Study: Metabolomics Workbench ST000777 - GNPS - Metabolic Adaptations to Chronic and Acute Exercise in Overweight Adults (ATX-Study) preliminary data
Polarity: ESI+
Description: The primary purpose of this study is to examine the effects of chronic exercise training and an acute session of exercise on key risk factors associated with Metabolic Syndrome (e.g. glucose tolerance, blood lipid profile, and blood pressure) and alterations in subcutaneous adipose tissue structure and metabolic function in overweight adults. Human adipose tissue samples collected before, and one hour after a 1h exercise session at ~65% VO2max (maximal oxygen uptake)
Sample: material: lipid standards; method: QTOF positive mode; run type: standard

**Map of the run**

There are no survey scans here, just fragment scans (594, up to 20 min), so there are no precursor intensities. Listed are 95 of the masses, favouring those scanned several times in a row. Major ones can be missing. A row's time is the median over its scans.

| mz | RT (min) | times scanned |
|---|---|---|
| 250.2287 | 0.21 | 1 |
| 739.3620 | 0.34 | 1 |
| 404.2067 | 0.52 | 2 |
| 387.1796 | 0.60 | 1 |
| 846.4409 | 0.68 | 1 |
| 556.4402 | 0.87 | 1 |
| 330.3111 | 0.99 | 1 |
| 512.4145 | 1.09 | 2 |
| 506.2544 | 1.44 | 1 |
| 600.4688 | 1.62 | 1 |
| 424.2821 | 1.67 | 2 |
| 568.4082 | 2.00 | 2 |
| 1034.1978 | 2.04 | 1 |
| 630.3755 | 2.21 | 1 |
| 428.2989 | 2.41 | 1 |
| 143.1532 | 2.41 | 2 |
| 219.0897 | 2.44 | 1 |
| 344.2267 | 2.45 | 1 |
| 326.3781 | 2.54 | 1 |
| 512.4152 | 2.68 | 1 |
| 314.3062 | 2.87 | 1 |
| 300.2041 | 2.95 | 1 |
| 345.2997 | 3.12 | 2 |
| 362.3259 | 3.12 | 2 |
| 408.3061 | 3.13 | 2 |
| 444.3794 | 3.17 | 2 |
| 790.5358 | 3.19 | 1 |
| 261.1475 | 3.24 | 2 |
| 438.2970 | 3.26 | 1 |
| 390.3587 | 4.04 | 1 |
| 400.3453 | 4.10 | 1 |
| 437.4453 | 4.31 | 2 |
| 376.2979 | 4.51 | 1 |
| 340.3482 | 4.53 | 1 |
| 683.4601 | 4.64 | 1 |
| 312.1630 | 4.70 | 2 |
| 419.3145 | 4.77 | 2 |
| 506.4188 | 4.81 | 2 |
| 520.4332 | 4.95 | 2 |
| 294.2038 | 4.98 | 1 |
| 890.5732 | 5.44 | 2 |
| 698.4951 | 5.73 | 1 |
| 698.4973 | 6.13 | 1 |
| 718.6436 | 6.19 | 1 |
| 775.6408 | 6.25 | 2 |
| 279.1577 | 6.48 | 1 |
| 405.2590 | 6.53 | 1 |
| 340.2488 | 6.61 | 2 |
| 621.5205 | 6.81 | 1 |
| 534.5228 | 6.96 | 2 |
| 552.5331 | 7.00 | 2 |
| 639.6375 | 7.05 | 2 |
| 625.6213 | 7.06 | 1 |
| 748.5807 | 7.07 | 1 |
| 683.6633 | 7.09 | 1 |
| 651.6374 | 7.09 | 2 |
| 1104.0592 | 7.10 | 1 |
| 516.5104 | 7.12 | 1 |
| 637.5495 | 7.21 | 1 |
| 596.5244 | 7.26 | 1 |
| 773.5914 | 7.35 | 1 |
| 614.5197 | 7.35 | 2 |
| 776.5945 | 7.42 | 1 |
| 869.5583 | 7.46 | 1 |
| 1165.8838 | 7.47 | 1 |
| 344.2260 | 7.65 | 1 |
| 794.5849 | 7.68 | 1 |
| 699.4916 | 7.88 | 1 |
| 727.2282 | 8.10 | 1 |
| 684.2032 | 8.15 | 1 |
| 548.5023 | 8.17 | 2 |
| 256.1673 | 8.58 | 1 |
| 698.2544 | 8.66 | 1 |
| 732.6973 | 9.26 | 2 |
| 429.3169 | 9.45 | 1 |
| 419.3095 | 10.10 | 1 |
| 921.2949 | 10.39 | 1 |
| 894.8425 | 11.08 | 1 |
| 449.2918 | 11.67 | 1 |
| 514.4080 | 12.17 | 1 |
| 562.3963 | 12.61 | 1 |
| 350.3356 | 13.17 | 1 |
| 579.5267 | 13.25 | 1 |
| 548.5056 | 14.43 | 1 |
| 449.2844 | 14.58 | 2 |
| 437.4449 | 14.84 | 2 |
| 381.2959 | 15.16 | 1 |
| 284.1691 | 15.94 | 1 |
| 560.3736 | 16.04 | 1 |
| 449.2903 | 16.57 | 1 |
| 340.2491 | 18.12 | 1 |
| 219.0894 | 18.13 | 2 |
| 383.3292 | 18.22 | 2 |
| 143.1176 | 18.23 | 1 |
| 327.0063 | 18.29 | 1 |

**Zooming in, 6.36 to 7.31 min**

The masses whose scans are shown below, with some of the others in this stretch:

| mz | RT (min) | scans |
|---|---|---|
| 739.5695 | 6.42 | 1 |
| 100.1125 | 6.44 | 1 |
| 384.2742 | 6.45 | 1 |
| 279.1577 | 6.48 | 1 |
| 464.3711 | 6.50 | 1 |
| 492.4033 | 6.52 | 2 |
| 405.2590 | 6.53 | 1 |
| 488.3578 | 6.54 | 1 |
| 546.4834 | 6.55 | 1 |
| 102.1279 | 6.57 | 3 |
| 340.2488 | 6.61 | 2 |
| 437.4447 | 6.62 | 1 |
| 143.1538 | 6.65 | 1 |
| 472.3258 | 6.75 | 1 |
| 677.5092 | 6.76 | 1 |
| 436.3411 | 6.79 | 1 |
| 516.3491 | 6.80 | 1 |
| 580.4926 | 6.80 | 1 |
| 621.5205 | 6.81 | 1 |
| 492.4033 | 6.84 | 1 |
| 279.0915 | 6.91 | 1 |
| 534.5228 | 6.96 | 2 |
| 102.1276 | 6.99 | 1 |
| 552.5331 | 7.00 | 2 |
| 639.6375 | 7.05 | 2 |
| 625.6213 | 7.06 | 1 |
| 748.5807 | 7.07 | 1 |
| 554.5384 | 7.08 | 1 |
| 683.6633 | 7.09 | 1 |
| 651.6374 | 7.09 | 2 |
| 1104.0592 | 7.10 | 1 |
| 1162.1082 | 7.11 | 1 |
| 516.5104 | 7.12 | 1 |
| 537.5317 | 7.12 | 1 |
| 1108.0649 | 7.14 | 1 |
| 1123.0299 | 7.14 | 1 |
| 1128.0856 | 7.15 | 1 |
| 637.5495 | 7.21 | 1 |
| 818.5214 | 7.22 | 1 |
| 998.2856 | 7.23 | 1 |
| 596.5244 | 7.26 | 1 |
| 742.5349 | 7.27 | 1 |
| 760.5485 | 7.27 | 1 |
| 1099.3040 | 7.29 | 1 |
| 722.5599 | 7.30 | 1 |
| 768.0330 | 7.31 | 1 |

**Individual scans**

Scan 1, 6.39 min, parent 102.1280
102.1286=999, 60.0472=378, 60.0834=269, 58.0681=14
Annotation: Tentative composition C6H16N+.

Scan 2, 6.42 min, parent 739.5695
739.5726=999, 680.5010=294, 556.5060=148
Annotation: C40H81N2NaO6P+; most likely C40H81N2O6P as [M+Na]+. No structure assigned. Likely class: Sphingolipids.
Assigned peaks: 680.5010 = C37H72NNaO6P+ loss of C3H9N; 739.5726 = C40H81N2NaO6P+ precursor

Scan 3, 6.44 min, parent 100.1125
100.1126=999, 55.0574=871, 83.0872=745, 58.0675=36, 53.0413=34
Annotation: Composition C6H14N+; not identified further.

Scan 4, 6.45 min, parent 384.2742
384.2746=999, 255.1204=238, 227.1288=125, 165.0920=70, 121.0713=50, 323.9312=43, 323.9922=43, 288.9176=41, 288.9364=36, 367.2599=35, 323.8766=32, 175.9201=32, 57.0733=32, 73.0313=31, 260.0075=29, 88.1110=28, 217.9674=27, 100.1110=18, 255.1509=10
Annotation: Tentative composition C21H38NO5+.

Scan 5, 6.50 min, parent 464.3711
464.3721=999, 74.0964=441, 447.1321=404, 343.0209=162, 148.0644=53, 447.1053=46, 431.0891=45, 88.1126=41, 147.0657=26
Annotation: By mass alone: 88.1126 C5H14N+, 74.0964 C4H12N+. Formula: undetermined. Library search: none.

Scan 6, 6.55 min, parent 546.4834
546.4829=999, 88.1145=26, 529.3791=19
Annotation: Composition C33H65NNaO3+; not identified further. Another ion of the same compound would help confirm this.

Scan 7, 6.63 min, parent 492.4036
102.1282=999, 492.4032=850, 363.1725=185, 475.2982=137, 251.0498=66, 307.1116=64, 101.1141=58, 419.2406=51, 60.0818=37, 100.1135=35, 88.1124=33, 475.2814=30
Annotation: Tentative composition C30H54NO4+. This spectrum alone may not be enough to confirm it.

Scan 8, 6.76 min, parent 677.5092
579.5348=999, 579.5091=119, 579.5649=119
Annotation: Composition C37H74O8P+; not identified further.
Assigned peaks: 579.5091 = C33H72O5P+ loss of C4H2O3; 579.5348 = C37H71O4+ loss of H3PO4

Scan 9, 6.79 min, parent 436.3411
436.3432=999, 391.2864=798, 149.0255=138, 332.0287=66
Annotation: Composition C26H46NO4+; not identified further. A better scan would help confirm this.
Chance of each structure for C26H42O4 [M+NH4]+: 13% Diisononyl phthalate, CC(C)CCCCCCOC(=O)c1ccccc1C(=O)OCCCCCCC(C)C; 3% Octyl decyl phthalate, CCCCCCCCCCOC(=O)c1ccccc1C(=O)OCCCCCCCC; 84% not listed
Assigned peaks: 391.2864 = C24H39O4+ loss of C2H7N; 436.3432 = C26H46NO4+ precursor

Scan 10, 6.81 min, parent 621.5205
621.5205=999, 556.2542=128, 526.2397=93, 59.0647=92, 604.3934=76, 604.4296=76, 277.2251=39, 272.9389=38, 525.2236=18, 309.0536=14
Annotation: Composition C37H69N2O5+; not identified further. Another ion of the same compound would help confirm this.

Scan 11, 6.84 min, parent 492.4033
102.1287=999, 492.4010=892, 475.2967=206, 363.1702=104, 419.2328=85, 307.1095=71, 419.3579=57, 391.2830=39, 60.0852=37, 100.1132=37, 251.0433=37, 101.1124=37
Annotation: By mass alone: 102.1287 C6H16N+. Candidate ion formulas, none certain: C30H54NO4+ 0.21. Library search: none.

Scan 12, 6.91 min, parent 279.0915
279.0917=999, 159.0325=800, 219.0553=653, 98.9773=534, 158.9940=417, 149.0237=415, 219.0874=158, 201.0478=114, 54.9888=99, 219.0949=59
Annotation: Likely metal adduct ion.

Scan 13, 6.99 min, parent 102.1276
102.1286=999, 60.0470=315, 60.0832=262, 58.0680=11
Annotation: Tentative composition C6H16N+.

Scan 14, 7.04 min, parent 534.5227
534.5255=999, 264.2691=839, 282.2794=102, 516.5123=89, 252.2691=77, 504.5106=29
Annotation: Composition C35H68NO2+; not identified further. Likely class: Sphingolipids.
Assigned peaks: 252.2691 = C17H34N+; 264.2691 = C18H34N+; 282.2794 = C18H36NO+; 516.5123 = C35H66NO+ loss of H2O; 534.5255 = C35H68NO2+ precursor

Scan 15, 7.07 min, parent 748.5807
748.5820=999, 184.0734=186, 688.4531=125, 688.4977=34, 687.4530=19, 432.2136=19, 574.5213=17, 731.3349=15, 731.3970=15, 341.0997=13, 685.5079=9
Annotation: phosphatidylcholine; PC 33:0; C41H82NO8P; [M+H]+.
Assigned peaks: 184.0734 = C5H15NO4P+; 748.5820 = C41H83NO8P+ precursor

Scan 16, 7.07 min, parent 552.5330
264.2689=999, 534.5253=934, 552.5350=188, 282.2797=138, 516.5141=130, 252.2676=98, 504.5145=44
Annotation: [M+H]+ of Cer 18:1;O2/17:0, C35H69NO3 (rule-based lipid annotation). Double-bond positions are not determined.
Assigned peaks: 252.2676 = C17H34N+; 264.2689 = C18H34N+; 282.2797 = C18H36NO+; 504.5145 = C34H66NO+ loss of CH4O2; 516.5141 = C35H66NO+ loss of 2 H2O; 534.5253 = C35H68NO2+ loss of H2O; 552.5350 = C35H70NO3+ precursor

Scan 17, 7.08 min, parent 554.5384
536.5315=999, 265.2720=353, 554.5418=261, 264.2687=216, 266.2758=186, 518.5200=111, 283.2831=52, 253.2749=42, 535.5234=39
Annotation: Tentative composition C35H70NO3+. The selected precursor is its M+2 isotope peak.

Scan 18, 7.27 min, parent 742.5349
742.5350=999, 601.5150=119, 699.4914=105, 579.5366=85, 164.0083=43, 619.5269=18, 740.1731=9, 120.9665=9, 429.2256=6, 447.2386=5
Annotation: A weak lead: PE 34:0, C39H78NO8P, [M+Na]+.
Assigned peaks: 164.0083 = C2H8NNaO4P+; 601.5150 = C37H70NaO4+ loss of C2H8NO4P; 619.5269 = C37H72NaO5+ loss of C2H6NO3P; 699.4914 = C37H73NaO8P+ loss of C2H5N; 742.5350 = C39H78NNaO8P+ precursor

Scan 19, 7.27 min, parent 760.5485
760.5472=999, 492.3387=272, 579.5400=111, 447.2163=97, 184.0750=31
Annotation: Tentative composition C41H79NO9P+.

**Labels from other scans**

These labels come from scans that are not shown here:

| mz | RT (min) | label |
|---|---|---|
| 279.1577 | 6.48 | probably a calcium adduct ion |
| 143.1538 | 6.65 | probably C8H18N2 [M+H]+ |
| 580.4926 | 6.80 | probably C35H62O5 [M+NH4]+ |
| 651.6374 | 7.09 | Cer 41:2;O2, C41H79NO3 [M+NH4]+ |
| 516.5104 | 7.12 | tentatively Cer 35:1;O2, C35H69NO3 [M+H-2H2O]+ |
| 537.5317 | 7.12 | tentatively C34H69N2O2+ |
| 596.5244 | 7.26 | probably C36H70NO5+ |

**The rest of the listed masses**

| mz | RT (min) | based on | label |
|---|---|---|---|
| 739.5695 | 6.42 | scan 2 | probably C40H81N2O6P [M+Na]+ |
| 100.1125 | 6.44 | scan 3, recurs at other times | probably C6H14N+ (perhaps background, or a peak's tail) |
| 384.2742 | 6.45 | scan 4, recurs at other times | tentatively C21H38NO5+ (perhaps background, or a peak's tail) |
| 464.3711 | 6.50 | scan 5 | unknown |
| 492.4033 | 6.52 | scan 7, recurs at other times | tentatively C30H54NO4+ (perhaps background, or a peak's tail) |
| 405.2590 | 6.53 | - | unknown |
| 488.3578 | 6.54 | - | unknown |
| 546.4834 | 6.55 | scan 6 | probably C33H65NNaO3+ |
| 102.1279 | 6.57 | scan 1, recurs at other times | tentatively C6H16N+ (perhaps background, or a peak's tail) |
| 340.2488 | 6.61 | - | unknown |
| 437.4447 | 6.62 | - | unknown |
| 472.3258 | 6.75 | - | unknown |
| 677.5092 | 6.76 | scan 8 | C37H74O8P+ |
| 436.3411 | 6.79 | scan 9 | probably C26H46NO4+ |
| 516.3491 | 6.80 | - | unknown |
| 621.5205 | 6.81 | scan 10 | probably C37H69N2O5+ |
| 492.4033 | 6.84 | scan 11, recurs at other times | unknown (perhaps background, or a peak's tail) |
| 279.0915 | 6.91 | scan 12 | probably a metal adduct ion |
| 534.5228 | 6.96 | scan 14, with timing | probably [M+H-H2O]+ of the molecule that gives 552.5331 (Cer 18:1;O2/17:0) |
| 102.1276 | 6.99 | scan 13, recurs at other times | tentatively C6H16N+ (perhaps background, or a peak's tail) |
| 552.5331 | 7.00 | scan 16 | Cer 18:1;O2/17:0, C35H69NO3 [M+H]+ |
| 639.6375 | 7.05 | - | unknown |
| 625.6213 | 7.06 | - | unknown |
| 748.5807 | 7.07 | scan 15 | PC 33:0, C41H82NO8P [M+H]+ |
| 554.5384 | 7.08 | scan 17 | perhaps an isotope peak of C35H70NO3+ |
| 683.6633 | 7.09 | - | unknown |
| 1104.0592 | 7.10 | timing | probably [2M+H]+ of the molecule that gives 516.5104 (tentatively Cer 35:1;O2) |
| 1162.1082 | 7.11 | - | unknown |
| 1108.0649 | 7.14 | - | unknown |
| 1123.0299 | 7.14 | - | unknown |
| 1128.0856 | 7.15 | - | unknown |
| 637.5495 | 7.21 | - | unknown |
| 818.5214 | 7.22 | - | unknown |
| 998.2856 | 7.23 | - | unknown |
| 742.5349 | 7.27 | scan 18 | tentatively PE 34:0, C39H78NO8P [M+Na]+ |
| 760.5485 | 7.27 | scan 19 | tentatively C41H79NO9P+ |
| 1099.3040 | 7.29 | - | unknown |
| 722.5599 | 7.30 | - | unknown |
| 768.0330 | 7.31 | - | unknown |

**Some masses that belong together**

- At 7.00 min, 2 masses probably come from one molecule, Cer 18:1;O2/17:0 (C35H69NO3): 552.5331 [M+H]+ and 534.5228 [M+H-H2O]+.
- At 7.12 min, 2 masses probably come from one molecule, tentatively Cer 35:1;O2 (C35H69NO3): 516.5104 [M+H-2H2O]+ and 1104.0592 [2M+H]+.